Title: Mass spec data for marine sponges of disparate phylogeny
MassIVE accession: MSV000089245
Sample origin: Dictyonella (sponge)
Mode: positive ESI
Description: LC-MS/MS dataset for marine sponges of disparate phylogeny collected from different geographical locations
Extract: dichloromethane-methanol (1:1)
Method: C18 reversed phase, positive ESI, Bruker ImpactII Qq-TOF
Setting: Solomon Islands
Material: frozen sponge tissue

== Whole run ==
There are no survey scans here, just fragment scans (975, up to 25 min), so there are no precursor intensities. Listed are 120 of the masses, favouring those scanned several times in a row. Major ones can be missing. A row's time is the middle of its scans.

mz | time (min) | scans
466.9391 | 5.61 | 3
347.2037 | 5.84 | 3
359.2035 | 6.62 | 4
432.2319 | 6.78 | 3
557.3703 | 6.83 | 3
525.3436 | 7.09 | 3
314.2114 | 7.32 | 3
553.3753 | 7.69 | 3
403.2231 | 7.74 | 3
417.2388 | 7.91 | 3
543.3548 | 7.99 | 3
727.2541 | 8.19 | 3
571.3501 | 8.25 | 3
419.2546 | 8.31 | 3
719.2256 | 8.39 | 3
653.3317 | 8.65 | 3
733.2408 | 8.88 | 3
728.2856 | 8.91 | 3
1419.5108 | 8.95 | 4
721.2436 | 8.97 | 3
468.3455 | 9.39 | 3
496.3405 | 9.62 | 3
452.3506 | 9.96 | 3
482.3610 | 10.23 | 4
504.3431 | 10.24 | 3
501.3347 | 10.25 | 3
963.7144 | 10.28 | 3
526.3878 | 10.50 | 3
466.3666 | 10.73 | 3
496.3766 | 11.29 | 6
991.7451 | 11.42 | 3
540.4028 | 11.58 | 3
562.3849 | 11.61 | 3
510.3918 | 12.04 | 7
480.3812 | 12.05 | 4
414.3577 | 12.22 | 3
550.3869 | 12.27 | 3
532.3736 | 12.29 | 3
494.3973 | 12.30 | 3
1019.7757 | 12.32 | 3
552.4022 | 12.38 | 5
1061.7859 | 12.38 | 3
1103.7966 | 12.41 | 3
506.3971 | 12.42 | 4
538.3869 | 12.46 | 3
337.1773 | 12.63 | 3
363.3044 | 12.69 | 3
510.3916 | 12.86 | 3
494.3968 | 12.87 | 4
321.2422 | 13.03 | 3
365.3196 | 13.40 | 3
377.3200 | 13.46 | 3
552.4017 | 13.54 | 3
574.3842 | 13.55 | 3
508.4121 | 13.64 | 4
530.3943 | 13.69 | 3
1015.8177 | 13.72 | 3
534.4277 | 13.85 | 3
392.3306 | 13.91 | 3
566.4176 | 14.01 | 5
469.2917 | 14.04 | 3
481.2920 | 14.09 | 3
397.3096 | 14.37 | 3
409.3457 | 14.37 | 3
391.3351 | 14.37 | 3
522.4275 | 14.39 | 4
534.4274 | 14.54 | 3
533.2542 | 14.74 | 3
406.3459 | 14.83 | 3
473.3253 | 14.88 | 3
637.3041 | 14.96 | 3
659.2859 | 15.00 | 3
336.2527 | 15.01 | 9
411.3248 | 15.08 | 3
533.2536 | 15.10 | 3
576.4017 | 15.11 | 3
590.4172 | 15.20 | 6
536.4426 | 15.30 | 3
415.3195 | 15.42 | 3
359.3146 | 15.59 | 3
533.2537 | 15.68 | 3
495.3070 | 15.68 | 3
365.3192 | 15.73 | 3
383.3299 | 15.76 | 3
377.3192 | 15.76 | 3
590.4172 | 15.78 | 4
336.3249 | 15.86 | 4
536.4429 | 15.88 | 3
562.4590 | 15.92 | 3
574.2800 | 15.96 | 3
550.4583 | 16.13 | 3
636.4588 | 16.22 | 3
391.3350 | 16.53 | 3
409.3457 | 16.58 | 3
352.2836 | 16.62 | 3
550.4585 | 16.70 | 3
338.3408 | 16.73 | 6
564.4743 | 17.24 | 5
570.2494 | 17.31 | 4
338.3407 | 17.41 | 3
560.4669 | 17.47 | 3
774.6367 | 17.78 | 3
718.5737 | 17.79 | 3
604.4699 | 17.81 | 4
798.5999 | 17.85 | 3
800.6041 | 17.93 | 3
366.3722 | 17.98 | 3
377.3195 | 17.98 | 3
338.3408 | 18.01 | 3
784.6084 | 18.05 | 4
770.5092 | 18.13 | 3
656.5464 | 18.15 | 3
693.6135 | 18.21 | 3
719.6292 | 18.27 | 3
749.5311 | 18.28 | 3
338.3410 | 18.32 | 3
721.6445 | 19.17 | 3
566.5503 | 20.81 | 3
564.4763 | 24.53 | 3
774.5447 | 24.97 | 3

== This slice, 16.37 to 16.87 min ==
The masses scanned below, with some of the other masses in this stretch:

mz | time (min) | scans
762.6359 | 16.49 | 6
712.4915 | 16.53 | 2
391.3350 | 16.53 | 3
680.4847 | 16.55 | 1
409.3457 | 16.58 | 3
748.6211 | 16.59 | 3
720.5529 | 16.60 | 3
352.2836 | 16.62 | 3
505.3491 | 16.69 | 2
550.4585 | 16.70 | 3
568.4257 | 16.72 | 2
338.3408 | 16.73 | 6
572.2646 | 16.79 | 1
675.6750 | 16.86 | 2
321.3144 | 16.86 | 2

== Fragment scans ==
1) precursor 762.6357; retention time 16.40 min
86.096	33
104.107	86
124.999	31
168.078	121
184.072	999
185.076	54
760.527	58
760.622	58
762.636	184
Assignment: ether phosphatidylcholine; PC O-35:0; C43H88NO7P; [M+H]+.
Peak formulas, by exact mass:
  762.636 = C43H89NO7P+ (precursor)
  168.078 = C5H15NO3P+
  104.107 = C5H14NO+

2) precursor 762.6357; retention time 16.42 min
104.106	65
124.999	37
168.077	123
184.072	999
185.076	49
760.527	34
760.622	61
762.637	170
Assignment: [M+H]+ of PC O-35:0, C43H88NO7P (rule-based lipid annotation). Sum composition; the individual chains are not resolved.
Peak formulas, by exact mass:
  762.637 = C43H89NO7P+ (precursor)
  168.077 = C5H15NO3P+
  104.106 = C5H14NO+

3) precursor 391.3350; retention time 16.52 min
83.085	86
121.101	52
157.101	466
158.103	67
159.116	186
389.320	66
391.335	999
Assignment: Ion formula C29H43+; adduct and structure open. This ion alone may not settle the call.
Peak formulas, by exact mass:
  391.335 = C29H43+ (precursor)
  159.116 = C12H15+
  157.101 = C12H13+
  121.101 = C9H13+
  83.085 = C6H11+

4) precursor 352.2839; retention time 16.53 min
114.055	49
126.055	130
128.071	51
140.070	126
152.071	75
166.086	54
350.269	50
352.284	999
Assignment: C21H38NO3+; most likely C21H37NO3 as [M+H]+. No structure assigned.
Peak formulas, by exact mass:
  352.284 = C21H38NO3+ (precursor)
  166.086 = C9H12NO2+
  140.070 = C7H10NO2+
  128.071 = C6H10NO2+
  126.055 = C6H8NO2+
  114.055 = C5H8NO2+

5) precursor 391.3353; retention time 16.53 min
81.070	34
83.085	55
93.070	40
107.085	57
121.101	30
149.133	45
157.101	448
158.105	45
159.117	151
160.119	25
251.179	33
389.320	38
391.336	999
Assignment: Ion formula C29H43+; adduct and structure open. This ion alone may not settle the call.
Peak formulas, by exact mass:
  391.336 = C29H43+ (precursor)
  251.179 = C19H23+
  159.117 = C12H15+
  157.101 = C12H13+
  149.133 = C11H17+
  121.101 = C9H13+
  107.085 = C8H11+
  93.070 = C7H9+
  83.085 = C6H11+
  81.070 = C6H9+

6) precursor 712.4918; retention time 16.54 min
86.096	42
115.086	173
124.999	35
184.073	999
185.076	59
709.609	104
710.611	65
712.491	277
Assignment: Ion formula probably C39H71NO8P+.
Peak formulas, by exact mass:
  712.491 = C39H71NO8P+ (precursor)
  86.096 = C5H12N+

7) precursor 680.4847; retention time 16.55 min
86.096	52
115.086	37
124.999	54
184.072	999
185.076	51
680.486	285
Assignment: Ion formula probably C35H71NO9P+. Class: Glycerophospholipids.
Peak formulas, by exact mass:
  680.486 = C35H71NO9P+ (precursor)
  124.999 = C2H6O4P+
  86.096 = C5H12N+

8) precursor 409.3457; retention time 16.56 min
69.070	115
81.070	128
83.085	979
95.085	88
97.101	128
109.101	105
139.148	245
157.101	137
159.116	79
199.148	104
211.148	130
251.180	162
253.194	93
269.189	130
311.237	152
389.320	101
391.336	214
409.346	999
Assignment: Ion formula C29H45O+; adduct and structure open. Class: Steroids and steroid derivatives.
Peak formulas, by exact mass:
  409.346 = C29H45O+ (precursor)
  391.336 = C29H43+ (loss of H2O)
  311.237 = C22H31O+ (loss of C7H14)
  269.189 = C19H25O+
  253.194 = C19H25+
  251.180 = C19H23+
  211.148 = C16H19+
  199.148 = C15H19+
  159.116 = C12H15+
  157.101 = C12H13+
  139.148 = C10H19+
  109.101 = C8H13+
  97.101 = C7H13+
  95.085 = C7H11+
  83.085 = C6H11+
  81.070 = C6H9+
  69.070 = C5H9+

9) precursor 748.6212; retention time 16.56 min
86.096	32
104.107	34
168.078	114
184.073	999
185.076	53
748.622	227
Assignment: Level 3: PC O-34:0 | C42H86NO7P | [M+H]+.
Peak formulas, by exact mass:
  748.622 = C42H87NO7P+ (precursor)
  168.078 = C5H15NO3P+

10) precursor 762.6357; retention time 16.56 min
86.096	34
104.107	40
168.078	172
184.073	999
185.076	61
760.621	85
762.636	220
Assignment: Level 3: PC O-35:0 | C43H88NO7P | [M+H]+. Only the total of carbons and double bonds is known.
Peak formulas, by exact mass:
  762.636 = C43H89NO7P+ (precursor)
  168.078 = C5H15NO3P+
  104.107 = C5H14NO+

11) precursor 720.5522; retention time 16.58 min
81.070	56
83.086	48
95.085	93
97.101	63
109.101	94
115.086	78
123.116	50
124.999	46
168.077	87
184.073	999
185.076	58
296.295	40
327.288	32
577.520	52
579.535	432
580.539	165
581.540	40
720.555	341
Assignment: Ion formula C39H79NO8P+; adduct and structure open.
Peak formulas, by exact mass:
  720.555 = C39H79NO8P+ (precursor)
  579.535 = C37H71O4+
  577.520 = C37H69O4+
  296.295 = C19H38NO+
  168.077 = C5H15NO3P+
  124.999 = C2H6O4P+
  123.116 = C9H15+
  109.101 = C8H13+
  97.101 = C7H13+
  95.085 = C7H11+
  83.086 = C6H11+
  81.070 = C6H9+

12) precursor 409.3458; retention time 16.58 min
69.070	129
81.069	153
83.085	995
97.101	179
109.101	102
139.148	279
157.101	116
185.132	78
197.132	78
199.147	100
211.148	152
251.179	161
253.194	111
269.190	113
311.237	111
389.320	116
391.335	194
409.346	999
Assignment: Ion formula C29H45O+; adduct and structure open.
Peak formulas, by exact mass:
  409.346 = C29H45O+ (precursor)
  391.335 = C29H43+ (loss of H2O)
  311.237 = C22H31O+ (loss of C7H14)
  269.190 = C19H25O+
  253.194 = C19H25+
  251.179 = C19H23+
  211.148 = C16H19+
  199.147 = C15H19+
  197.132 = C15H17+
  185.132 = C14H17+
  157.101 = C12H13+
  139.148 = C10H19+
  109.101 = C8H13+
  97.101 = C7H13+
  83.085 = C6H11+
  81.069 = C6H9+
  69.070 = C5H9+

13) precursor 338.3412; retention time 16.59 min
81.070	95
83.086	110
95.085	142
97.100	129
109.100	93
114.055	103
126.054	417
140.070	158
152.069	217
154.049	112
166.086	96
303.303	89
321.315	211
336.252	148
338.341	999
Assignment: Ion formula C22H44NO+; adduct and structure open. A better scan would help confirm this.

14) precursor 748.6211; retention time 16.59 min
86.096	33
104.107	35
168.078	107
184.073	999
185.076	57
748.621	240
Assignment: Lipid: PC O-34:0 (C42H86NO7P, [M+H]+).
Peak formulas, by exact mass:
  748.621 = C42H87NO7P+ (precursor)
  168.078 = C5H15NO3P+

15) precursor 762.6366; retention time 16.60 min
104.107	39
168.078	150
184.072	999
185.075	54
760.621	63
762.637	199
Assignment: Level 3: PC O-35:0 | C43H88NO7P | [M+H]+. Only the total of carbons and double bonds is known.
Peak formulas, by exact mass:
  762.637 = C43H89NO7P+ (precursor)
  168.078 = C5H15NO3P+

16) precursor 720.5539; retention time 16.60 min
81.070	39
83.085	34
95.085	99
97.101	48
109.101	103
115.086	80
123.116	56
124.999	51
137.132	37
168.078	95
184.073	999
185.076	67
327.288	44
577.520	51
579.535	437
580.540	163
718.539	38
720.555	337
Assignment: Ion formula C39H79NO8P+; adduct and structure open.
Peak formulas, by exact mass:
  720.555 = C39H79NO8P+ (precursor)
  579.535 = C37H71O4+
  577.520 = C37H69O4+
  327.288 = C20H39O3+
  168.078 = C5H15NO3P+
  124.999 = C2H6O4P+
  123.116 = C9H15+
  109.101 = C8H13+
  97.101 = C7H13+
  95.085 = C7H11+

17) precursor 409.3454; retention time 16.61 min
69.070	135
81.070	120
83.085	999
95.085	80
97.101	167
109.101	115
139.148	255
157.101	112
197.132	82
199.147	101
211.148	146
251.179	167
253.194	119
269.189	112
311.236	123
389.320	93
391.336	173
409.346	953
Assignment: Ion formula C29H45O+; adduct and structure open.
Peak formulas, by exact mass:
  409.346 = C29H45O+ (precursor)
  391.336 = C29H43+ (loss of H2O)
  311.236 = C22H31O+ (loss of C7H14)
  269.189 = C19H25O+
  253.194 = C19H25+
  251.179 = C19H23+
  211.148 = C16H19+
  199.147 = C15H19+
  197.132 = C15H17+
  157.101 = C12H13+
  139.148 = C10H19+
  109.101 = C8H13+
  97.101 = C7H13+
  95.085 = C7H11+
  83.085 = C6H11+
  81.070 = C6H9+
  69.070 = C5H9+

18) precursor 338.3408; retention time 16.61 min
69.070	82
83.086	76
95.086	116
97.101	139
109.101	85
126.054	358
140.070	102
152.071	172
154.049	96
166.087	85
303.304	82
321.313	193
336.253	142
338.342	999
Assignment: Ion formula C22H44NO+; adduct and structure open.

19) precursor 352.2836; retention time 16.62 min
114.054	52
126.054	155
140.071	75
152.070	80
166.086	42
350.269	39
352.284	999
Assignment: C21H38NO3+; most likely C21H37NO3 as [M+H]+. No structure assigned.
Peak formulas, by exact mass:
  352.284 = C21H38NO3+ (precursor)
  166.086 = C9H12NO2+
  152.070 = C8H10NO2+
  140.071 = C7H10NO2+
  126.054 = C6H8NO2+
  114.054 = C5H8NO2+

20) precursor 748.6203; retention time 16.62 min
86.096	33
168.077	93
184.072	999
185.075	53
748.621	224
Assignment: ether phosphatidylcholine; PC O-34:0; C42H86NO7P; [M+H]+. Only the total of carbons and double bonds is known.
Peak formulas, by exact mass:
  748.621 = C42H87NO7P+ (precursor)
  168.077 = C5H15NO3P+

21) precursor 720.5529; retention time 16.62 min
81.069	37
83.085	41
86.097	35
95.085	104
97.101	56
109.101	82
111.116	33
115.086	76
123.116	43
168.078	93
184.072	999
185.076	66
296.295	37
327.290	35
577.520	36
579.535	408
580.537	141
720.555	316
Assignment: Ion formula C39H79NO8P+; adduct and structure open. Class: Glycerophospholipids.
Peak formulas, by exact mass:
  720.555 = C39H79NO8P+ (precursor)
  579.535 = C37H71O4+
  168.078 = C5H15NO3P+
  123.116 = C9H15+
  109.101 = C8H13+
  97.101 = C7H13+
  95.085 = C7H11+
  83.085 = C6H11+

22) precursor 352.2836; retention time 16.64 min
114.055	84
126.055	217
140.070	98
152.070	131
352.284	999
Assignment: C21H38NO3+; most likely C21H37NO3 as [M+H]+. No structure assigned.
Ranked candidates for C21H37NO3 [M+H]+:
  CC(C)CCC(C)CCCCCCCCC(O)=C1C(=O)CN(C)C1=O 10%
  3-(1-hydroxyhexadecylidene)-1-methylpyrrolidine-2,4-dione, CCCCCCCCCCCCCCCC(O)=C1C(=O)CN(C)C1=O 7%
  CCC(C)CCCCCCCCCCCC(O)=C1C(=O)CN(C)C1=O 5%
  CC(C)CCCCCCCCCCCCC(O)=C1C(=O)CN(C)C1=O 3%
  not listed 75%
Peak formulas, by exact mass:
  352.284 = C21H38NO3+ (precursor)
  152.070 = C8H10NO2+
  140.070 = C7H10NO2+
  126.055 = C6H8NO2+
  114.055 = C5H8NO2+

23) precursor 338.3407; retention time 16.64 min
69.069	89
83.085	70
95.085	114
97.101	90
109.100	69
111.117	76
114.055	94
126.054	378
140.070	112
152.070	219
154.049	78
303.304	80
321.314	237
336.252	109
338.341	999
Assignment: Ion formula C22H44NO+; adduct and structure open.

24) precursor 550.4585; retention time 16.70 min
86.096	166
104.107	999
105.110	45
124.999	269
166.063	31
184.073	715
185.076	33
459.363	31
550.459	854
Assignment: C30H65NO5P+; most likely C30H64NO5P as [M+H]+. No structure assigned.
Ranked candidates for C30H64NO5P [M+H]+:
  CCCCCCCCCCCCCCCCCCCCCCC(CO)COP(=O)([O-])OCC[N+](C)(C)C (in silico) 9%
  CCCCCCCCCCCCCCCCCCCCCCC(COP(=O)([O-])OCC[N+](C)(C)C)OC (in silico) 6%
  not listed 85%
Peak formulas, by exact mass:
  550.459 = C30H65NO5P+ (precursor)
  124.999 = C2H6O4P+
  104.107 = C5H14NO+
  86.096 = C5H12N+

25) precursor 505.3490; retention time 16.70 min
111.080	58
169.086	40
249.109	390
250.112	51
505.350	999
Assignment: Ion formula probably C28H50NaO6+.
Peak formulas, by exact mass:
  505.350 = C28H50NaO6+ (precursor)
  249.109 = C12H18NaO4+
  169.086 = C9H13O3+
  111.080 = C7H11O+

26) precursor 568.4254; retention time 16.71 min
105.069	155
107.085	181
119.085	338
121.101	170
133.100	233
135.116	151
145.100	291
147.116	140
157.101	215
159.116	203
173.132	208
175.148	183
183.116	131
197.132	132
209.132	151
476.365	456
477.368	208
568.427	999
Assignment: Low-mass fragments fit 173.132 C13H17+, 159.116 C12H15+, 157.101 C12H13+, 147.116 C11H15+, 145.100 C11H13+, 135.116 C10H15+, 133.100 C10H13+, 121.101 C9H13+, 119.085 C9H11+, 107.085 C8H11+, 105.069 C8H9+. No confident formula. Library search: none.

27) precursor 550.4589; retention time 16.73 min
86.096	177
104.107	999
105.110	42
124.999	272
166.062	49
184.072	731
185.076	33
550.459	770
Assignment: Ion formula probably C30H65NO5P+.
Peak formulas, by exact mass:
  550.459 = C30H65NO5P+ (precursor)
  166.062 = C5H13NO3P+
  124.999 = C2H6O4P+
  104.107 = C5H14NO+
  86.096 = C5H12N+

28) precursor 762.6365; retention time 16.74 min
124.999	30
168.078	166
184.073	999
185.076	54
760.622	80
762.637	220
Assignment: Level 3: PC O-35:0 | C43H88NO7P | [M+H]+. Only the total of carbons and double bonds is known.
Peak formulas, by exact mass:
  762.637 = C43H89NO7P+ (precursor)
  168.078 = C5H15NO3P+

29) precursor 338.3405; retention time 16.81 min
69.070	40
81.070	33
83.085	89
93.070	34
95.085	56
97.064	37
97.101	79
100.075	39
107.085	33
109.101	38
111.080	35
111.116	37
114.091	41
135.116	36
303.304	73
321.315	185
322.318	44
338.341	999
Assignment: Ion formula C22H44NO+; adduct and structure open. Class: Fatty Acyls.
Peak formulas, by exact mass:
  338.341 = C22H44NO+ (precursor)
  321.315 = C22H41O+ (loss of NH3)
  303.304 = C22H39+ (loss of H2O + NH3)
  135.116 = C10H15+
  114.091 = C6H12NO+
  111.116 = C8H15+
  111.080 = C7H11O+
  109.101 = C8H13+
  107.085 = C8H11+
  100.075 = C5H10NO+
  97.101 = C7H13+
  97.064 = C6H9O+
  95.085 = C7H11+
  93.070 = C7H9+
  83.085 = C6H11+
  81.070 = C6H9+
  69.070 = C5H9+

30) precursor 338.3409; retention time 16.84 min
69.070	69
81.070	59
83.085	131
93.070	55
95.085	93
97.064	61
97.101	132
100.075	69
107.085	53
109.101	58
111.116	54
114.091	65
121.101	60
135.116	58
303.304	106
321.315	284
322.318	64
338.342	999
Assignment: Ion formula C22H44NO+; adduct and structure open.
Peak formulas, by exact mass:
  338.342 = C22H44NO+ (precursor)
  321.315 = C22H41O+ (loss of NH3)
  303.304 = C22H39+ (loss of H2O + NH3)
  135.116 = C10H15+
  121.101 = C9H13+
  114.091 = C6H12NO+
  111.116 = C8H15+
  109.101 = C8H13+
  107.085 = C8H11+
  100.075 = C5H10NO+
  97.101 = C7H13+
  97.064 = C6H9O+
  95.085 = C7H11+
  93.070 = C7H9+
  83.085 = C6H11+
  81.070 = C6H9+
  69.070 = C5H9+

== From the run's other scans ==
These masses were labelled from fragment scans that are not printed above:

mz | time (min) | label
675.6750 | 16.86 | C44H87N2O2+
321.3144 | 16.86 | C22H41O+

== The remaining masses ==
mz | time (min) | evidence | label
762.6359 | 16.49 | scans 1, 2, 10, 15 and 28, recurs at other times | PC O-35:0, C43H88NO7P [M+H]+ (perhaps background, or a peak's tail)
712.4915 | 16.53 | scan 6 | tentatively C39H71NO8P+
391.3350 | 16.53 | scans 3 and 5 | probably C29H43+
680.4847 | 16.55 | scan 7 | tentatively C35H71NO9P+
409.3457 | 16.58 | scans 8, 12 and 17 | C29H45O+
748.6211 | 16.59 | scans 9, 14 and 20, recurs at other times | PC O-34:0, C42H86NO7P [M+H]+ (perhaps background, or a peak's tail)
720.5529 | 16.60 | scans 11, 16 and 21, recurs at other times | C39H79NO8P+ (perhaps background, or a peak's tail)
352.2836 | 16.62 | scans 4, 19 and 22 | probably C21H37NO3 [M+H]+
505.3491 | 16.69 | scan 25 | tentatively C28H50NaO6+
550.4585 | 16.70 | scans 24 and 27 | probably C30H64NO5P [M+H]+
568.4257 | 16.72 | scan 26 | no label
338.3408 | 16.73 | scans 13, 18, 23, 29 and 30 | probably C22H44NO+
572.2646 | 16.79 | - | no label